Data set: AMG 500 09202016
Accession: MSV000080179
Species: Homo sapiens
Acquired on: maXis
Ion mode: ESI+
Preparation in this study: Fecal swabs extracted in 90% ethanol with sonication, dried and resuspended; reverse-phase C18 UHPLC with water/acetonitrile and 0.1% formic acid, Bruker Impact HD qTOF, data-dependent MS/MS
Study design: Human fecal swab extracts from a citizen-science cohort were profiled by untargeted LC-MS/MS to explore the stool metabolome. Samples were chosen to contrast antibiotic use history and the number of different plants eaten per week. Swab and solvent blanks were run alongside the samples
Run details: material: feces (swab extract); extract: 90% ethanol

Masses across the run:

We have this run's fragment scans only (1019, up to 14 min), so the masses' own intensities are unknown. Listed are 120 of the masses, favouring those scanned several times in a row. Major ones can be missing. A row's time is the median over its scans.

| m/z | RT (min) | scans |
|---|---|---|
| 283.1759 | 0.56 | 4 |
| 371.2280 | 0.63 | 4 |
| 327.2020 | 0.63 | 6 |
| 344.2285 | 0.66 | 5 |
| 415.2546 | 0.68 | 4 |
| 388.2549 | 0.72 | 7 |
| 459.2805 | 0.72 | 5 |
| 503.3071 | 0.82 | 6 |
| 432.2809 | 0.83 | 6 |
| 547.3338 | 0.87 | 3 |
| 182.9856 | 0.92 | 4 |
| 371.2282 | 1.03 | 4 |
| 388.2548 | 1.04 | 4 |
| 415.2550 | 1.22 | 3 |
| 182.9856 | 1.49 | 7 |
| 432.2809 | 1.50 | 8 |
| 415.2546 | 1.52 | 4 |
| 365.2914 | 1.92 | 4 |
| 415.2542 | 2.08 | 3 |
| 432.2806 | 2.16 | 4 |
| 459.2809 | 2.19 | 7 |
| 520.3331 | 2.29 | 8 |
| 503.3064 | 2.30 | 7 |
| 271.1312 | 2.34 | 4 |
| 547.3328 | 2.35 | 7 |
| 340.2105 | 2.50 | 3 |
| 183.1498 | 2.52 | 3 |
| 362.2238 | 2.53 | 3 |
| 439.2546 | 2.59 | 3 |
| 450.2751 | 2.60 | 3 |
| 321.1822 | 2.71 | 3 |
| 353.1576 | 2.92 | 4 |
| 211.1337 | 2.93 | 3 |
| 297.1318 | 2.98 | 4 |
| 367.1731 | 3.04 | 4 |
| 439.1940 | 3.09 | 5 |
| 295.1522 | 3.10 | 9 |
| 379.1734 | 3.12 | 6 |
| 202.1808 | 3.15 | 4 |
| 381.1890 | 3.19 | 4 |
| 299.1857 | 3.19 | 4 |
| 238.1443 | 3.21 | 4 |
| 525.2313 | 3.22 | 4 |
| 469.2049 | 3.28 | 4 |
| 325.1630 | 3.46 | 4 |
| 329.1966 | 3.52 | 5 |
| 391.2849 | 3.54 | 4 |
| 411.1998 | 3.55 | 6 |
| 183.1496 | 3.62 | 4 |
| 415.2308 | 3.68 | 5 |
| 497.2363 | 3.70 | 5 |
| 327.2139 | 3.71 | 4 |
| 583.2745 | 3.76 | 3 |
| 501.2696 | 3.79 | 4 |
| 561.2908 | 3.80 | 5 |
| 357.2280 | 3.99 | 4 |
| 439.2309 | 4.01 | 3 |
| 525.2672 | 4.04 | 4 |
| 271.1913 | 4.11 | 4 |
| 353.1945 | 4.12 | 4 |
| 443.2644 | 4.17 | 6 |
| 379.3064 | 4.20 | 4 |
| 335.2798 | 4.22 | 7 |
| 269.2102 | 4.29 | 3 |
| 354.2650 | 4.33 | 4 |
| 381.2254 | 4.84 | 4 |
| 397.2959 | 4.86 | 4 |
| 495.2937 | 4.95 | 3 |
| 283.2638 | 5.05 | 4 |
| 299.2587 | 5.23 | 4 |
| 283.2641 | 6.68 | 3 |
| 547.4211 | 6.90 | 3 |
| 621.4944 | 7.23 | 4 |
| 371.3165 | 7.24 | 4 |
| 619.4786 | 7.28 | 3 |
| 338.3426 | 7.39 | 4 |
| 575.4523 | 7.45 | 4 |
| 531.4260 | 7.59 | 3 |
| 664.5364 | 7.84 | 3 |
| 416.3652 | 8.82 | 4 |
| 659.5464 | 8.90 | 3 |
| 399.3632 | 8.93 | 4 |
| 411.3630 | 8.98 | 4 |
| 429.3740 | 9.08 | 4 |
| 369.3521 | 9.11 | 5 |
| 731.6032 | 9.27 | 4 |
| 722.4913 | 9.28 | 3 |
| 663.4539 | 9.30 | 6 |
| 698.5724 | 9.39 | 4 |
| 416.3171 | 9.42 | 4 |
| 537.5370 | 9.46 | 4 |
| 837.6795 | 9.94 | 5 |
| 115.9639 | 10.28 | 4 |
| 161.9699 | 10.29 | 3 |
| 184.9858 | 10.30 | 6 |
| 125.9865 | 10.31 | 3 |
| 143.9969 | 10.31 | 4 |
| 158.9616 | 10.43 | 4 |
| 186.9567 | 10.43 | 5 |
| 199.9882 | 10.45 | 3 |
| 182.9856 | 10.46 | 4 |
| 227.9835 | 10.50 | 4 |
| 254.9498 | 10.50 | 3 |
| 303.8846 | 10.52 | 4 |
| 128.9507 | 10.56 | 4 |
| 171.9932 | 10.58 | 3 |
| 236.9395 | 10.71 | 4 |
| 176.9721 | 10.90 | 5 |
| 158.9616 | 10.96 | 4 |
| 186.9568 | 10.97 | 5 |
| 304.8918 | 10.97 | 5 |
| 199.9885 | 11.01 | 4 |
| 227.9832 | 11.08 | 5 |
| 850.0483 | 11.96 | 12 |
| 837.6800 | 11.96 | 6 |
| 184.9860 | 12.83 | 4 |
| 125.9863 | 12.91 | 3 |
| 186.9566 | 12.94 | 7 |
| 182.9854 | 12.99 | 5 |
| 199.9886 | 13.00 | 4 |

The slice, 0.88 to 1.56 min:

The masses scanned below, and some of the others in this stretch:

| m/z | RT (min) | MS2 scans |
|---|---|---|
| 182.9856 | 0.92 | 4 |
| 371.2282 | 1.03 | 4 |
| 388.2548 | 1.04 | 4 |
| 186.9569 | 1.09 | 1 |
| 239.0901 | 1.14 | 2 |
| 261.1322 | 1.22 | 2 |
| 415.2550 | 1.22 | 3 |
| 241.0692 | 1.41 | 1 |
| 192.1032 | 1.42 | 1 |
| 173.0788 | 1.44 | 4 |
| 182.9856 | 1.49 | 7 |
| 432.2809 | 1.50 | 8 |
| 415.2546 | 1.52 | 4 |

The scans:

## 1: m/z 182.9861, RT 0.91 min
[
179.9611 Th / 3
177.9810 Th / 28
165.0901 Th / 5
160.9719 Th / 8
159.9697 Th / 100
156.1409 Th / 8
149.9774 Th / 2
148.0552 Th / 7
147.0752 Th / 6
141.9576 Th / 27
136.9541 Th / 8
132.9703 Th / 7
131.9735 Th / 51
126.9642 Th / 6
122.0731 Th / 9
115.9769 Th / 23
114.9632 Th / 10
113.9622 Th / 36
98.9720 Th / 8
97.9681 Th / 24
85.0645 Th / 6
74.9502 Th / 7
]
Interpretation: Likely inorganic or metal-containing ion. Estimated probability 0.80.

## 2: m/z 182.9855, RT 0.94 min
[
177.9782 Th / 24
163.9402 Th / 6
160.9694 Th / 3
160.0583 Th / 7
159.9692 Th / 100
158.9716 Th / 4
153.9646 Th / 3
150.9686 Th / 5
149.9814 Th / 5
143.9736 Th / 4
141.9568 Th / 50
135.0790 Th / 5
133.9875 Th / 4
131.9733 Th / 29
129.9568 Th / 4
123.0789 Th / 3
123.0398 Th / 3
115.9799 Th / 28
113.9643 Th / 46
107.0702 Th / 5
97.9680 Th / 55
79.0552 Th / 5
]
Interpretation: Likely inorganic or metal-containing ion. Estimated probability 0.80.

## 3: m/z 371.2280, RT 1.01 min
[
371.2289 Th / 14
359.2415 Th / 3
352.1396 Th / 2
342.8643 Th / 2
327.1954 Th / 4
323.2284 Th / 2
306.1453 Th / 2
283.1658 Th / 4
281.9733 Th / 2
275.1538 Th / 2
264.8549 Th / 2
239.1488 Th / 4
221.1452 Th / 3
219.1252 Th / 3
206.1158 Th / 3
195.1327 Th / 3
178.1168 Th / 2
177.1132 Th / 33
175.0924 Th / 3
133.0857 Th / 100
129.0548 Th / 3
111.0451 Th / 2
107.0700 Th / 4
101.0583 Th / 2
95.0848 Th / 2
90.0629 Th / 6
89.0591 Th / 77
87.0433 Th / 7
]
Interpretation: [M+H]+ of C16H34O9, probably Octaethylene glycol, OCCOCCOCCOCCOCCOCCOCCOCCO. Estimated probability 0.90. Likely class: Organooxygen compounds.
Possible structures for C16H34O9 [M+H]+ (probability):
Octaethylene glycol, OCCOCCOCCOCCOCCOCCOCCOCCO: 0.90
none of these: 0.10
Assigned peaks:
371.2289 precursor
133.0857 C6H13O3+ from *CCOCCOCCO
107.0700 C4H11O3+ from *OCCOCCO
89.0591 C4H9O2+ from *CCOCCO
87.0433 C4H7O2+

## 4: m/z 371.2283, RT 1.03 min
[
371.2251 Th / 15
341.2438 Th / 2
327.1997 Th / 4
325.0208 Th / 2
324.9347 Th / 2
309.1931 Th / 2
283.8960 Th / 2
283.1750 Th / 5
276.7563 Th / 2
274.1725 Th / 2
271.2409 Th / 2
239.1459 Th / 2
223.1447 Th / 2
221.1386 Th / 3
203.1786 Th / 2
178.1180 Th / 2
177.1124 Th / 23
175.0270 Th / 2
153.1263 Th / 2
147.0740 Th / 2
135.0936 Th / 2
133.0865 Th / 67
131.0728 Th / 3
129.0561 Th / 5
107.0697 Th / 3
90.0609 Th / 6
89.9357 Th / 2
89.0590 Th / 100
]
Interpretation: [M+H]+ of C16H34O9, probably Octaethylene glycol, OCCOCCOCCOCCOCCOCCOCCOCCO. Estimated probability 0.89. Likely class: Organooxygen compounds.
Possible structures for C16H34O9 [M+H]+ (probability):
Octaethylene glycol, OCCOCCOCCOCCOCCOCCOCCOCCO: 0.89
none of these: 0.11
Assigned peaks:
371.2251 precursor
283.1750 C12H27O7+ from *OCCOCCOCCOCCOCCOCCO
177.1124 C8H17O4+ from *CCOCCOCCOCCO
133.0865 C6H13O3+ from *CCOCCOCCO
89.0590 C4H9O2+ from *CCOCCO

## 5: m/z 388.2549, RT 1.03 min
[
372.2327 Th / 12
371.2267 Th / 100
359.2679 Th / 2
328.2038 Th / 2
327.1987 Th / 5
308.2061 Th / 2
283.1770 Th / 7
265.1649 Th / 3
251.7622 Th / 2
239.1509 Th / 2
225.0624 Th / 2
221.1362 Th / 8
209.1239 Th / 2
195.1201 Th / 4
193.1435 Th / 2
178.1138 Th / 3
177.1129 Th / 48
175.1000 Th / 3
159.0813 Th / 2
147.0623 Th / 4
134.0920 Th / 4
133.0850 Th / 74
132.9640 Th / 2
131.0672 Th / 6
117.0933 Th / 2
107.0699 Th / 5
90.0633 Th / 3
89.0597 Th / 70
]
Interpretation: Appears at about the same time as scan 3, and together they fit one molecule, C16H34O9, as [M+H]+ there and [M+NH4]+ here. [M+NH4]+ of C16H34O9, probably Octaethylene glycol, OCCOCCOCCOCCOCCOCCOCCOCCO. Estimated probability 0.89. Likely class: Organooxygen compounds.
Possible structures for C16H34O9 [M+NH4]+ (probability):
Octaethylene glycol, OCCOCCOCCOCCOCCOCCOCCOCCO: 0.89
none of these: 0.11
Assigned peaks:
371.2267 C16H35O9+ loss of NH3
327.1987 C14H31O8+ from *OCCOCCOCCOCCOCCOCCOCCO
177.1129 C8H17O4+ from *CCOCCOCCOCCO
133.0850 C6H13O3+ from *CCOCCOCCO
107.0699 C4H11O3+ from *OCCOCCO
89.0597 C4H9O2+ from *CCOCCO

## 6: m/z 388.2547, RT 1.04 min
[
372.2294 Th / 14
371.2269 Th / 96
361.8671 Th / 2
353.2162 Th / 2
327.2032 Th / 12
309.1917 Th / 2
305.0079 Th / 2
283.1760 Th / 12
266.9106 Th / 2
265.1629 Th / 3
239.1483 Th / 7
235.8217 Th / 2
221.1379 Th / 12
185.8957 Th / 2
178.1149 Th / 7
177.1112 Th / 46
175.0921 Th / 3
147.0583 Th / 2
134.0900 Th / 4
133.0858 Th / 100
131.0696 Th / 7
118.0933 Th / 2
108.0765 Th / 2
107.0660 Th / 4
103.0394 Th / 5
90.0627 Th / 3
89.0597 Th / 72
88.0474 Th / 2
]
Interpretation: Elutes with scan 3, and together they fit one molecule, C16H34O9, as [M+H]+ there and [M+NH4]+ here. [M+NH4]+ of C16H34O9, probably Octaethylene glycol, OCCOCCOCCOCCOCCOCCOCCOCCO. Estimated probability 0.89. Likely class: Organooxygen compounds.
Possible structures for C16H34O9 [M+NH4]+ (probability):
Octaethylene glycol, OCCOCCOCCOCCOCCOCCOCCOCCO: 0.89
none of these: 0.11
Assigned peaks:
371.2269 C16H35O9+ loss of NH3
283.1760 C12H27O7+ from *OCCOCCOCCOCCOCCOCCO
239.1483 C10H23O6+ from *OCCOCCOCCOCCOCCO
177.1112 C8H17O4+ from *CCOCCOCCOCCO
133.0858 C6H13O3+ from *CCOCCOCCO
131.0696 C6H11O3+
103.0394 C4H7O3+
89.0597 C4H9O2+ from *CCOCCO

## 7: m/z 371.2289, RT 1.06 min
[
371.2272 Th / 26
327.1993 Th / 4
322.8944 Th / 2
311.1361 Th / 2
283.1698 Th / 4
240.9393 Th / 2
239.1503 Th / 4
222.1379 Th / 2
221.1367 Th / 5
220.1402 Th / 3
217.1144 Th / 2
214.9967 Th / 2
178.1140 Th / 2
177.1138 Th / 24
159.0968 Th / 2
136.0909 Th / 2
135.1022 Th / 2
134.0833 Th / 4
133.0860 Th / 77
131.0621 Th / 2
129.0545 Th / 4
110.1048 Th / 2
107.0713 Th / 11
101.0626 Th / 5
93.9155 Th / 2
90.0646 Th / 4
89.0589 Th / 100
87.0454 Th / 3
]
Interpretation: Best ion formula, uncertain: C16H35O9+. A better scan would help confirm this. Estimated probability 0.78.
Assigned peaks:
371.2272 precursor
221.1367 C10H21O5+ loss of C6H14O4
133.0860 C6H13O3+
89.0589 C4H9O2+

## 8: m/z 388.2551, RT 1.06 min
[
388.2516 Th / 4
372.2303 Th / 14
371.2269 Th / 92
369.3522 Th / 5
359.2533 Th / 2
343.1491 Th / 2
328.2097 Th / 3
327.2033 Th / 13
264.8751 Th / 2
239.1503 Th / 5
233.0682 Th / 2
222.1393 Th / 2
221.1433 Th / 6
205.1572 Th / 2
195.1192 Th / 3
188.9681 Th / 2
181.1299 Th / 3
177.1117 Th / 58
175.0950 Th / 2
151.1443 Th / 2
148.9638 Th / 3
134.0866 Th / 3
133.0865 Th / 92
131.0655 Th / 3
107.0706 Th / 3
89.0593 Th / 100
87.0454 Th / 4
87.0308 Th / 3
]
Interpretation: Comes out with scan 3, and together they fit one molecule, C16H34O9, as [M+H]+ there and [M+NH4]+ here. [M+NH4]+ of C16H34O9, probably Octaethylene glycol, OCCOCCOCCOCCOCCOCCOCCOCCO. Estimated probability 0.89. Likely class: Organooxygen compounds.
Possible structures for C16H34O9 [M+NH4]+ (probability):
Octaethylene glycol, OCCOCCOCCOCCOCCOCCOCCOCCO: 0.89
none of these: 0.11
Assigned peaks:
388.2516 precursor
371.2269 C16H35O9+ loss of NH3
177.1117 C8H17O4+ from *CCOCCOCCOCCO
133.0865 C6H13O3+ from *CCOCCOCCO
89.0593 C4H9O2+ from *CCOCCO

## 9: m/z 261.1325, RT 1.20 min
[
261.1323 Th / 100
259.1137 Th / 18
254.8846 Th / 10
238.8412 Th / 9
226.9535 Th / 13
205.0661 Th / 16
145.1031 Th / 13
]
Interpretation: Best ion formula, uncertain: C10H22NaO6+. This ion alone may not settle the call.

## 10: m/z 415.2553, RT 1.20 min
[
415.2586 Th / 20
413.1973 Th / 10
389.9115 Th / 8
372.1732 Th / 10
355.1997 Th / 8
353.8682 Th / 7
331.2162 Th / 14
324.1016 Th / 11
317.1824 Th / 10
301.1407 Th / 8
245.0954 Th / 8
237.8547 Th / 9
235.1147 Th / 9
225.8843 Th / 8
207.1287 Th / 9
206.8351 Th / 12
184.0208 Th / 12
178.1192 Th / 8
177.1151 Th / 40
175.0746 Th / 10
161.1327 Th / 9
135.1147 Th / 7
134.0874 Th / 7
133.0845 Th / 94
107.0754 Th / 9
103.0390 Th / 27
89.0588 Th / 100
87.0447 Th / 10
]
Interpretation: Tentatively Nonaethylene glycol, OCCOCCOCCOCCOCCOCCOCCOCCOCCO (C18H38O10, [M+H]+).

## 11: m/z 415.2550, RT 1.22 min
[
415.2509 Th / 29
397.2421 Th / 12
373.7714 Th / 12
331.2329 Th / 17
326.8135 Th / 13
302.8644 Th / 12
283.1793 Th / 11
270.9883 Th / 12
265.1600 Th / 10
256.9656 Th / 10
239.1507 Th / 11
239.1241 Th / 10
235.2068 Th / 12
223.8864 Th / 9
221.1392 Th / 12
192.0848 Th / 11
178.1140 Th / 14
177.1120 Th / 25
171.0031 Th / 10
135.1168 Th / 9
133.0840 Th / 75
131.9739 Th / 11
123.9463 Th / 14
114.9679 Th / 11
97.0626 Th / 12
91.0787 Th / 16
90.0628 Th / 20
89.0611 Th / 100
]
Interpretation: Ion formula C18H39O10+; adduct and structure open. A better scan would help confirm this. Some main peaks are unassigned, so the spectrum may be mixed.

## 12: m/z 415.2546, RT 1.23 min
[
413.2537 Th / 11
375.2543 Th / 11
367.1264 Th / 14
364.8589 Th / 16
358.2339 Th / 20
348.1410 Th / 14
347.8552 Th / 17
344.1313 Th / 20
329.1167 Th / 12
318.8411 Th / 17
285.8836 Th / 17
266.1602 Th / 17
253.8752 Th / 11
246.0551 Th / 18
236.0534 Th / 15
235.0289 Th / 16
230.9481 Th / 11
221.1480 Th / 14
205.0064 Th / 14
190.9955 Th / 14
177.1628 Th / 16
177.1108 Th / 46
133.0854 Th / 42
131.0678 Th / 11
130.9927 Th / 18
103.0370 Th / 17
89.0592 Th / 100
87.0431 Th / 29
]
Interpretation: [M+H]+ of C18H38O10, probably Nonaethylene glycol, OCCOCCOCCOCCOCCOCCOCCOCCOCCO. Some main peaks are unassigned, so the spectrum may be mixed.

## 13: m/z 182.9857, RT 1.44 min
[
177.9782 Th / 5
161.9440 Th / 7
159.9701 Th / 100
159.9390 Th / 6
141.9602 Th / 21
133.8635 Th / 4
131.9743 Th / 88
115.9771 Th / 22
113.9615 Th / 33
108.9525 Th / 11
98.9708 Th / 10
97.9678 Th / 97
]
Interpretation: Likely inorganic or metal-containing ion. Estimated probability 0.80.

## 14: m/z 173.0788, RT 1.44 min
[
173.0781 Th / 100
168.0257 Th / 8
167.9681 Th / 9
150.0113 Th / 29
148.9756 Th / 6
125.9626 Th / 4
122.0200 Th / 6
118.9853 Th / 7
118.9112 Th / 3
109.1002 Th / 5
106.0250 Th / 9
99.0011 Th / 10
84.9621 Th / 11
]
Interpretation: Best ion formula, uncertain: C6H14NaO4+. This ion alone may not settle the call.

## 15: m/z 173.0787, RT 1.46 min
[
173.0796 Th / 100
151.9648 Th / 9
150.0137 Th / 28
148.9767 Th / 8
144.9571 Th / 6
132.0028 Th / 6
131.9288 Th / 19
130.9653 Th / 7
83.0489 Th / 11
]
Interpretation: Best ion formula, uncertain: C6H14NaO4+. This ion alone may not settle the call.

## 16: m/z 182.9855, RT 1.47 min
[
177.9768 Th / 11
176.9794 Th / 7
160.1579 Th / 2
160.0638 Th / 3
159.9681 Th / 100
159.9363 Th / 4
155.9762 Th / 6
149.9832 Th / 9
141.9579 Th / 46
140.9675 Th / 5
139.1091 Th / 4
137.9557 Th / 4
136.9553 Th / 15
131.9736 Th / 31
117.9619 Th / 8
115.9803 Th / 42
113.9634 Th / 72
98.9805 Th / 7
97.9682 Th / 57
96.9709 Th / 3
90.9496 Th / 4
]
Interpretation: Likely inorganic or metal-containing ion. Estimated probability 0.80.

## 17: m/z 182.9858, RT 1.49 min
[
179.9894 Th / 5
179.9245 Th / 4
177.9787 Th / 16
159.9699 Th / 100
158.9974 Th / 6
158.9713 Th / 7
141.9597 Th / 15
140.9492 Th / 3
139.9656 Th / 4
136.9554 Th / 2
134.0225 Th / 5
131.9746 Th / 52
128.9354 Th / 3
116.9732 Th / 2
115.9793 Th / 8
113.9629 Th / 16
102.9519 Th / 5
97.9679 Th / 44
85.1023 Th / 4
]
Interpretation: Likely inorganic or metal-containing ion. Estimated probability 0.80.

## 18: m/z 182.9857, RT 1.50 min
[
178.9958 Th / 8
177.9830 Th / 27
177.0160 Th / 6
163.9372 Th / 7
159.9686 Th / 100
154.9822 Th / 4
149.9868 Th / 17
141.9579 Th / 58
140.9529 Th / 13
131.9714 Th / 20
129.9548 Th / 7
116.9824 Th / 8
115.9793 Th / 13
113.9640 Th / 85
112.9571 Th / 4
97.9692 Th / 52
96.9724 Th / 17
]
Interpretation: Likely inorganic or metal-containing ion. Estimated probability 0.80.

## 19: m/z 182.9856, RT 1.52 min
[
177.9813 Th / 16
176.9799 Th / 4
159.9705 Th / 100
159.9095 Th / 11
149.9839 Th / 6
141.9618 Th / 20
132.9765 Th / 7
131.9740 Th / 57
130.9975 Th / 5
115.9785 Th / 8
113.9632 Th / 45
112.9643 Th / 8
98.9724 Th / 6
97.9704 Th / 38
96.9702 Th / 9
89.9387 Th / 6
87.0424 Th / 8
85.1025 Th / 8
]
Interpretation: Likely inorganic or metal-containing ion. Estimated probability 0.80.

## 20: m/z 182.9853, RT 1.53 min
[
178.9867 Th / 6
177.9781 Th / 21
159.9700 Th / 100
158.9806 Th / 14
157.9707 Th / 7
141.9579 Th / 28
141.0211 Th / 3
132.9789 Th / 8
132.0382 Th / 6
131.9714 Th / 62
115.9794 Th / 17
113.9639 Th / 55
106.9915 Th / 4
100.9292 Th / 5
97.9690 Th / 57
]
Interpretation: Likely inorganic or metal-containing ion. Estimated probability 0.80.

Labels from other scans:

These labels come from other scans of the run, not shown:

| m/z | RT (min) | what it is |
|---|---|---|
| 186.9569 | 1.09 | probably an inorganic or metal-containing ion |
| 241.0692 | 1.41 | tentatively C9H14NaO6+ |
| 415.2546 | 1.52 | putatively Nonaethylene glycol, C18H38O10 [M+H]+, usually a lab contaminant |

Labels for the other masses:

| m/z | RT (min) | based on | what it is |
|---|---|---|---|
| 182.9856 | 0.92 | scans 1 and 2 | probably an inorganic or metal-containing ion |
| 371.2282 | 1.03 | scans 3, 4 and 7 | likely Octaethylene glycol, C16H34O9 [M+H]+, usually a lab contaminant |
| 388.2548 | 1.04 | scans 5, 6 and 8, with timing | probably [M+NH4]+ of the molecule that gives 371.2282 (likely Octaethylene glycol), usually a lab contaminant |
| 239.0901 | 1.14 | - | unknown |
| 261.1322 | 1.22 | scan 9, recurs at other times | tentatively C10H22NaO6+ (perhaps background, or a peak's tail) |
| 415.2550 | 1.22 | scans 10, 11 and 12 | likely Nonaethylene glycol, C18H38O10 [M+H]+ (the spectrum may be mixed), usually a lab contaminant |
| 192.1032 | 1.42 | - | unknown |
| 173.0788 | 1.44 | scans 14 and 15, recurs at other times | tentatively C6H14NaO4+ (perhaps background, or a peak's tail) |
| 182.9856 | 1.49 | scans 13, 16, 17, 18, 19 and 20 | probably an inorganic or metal-containing ion |
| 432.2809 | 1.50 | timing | probably [M+NH4]+ of the molecule that gives 415.2546 (putatively Nonaethylene glycol), usually a lab contaminant |

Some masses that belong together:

- At 1.03 min, 2 masses probably come from one molecule, likely Octaethylene glycol (C16H34O9), usually a lab contaminant: 371.2282 [M+H]+ and 388.2548 [M+NH4]+.
- At 1.52 min, 2 masses probably come from one molecule, putatively Nonaethylene glycol (C18H38O10), usually a lab contaminant: 415.2546 [M+H]+ and 432.2809 [M+NH4]+.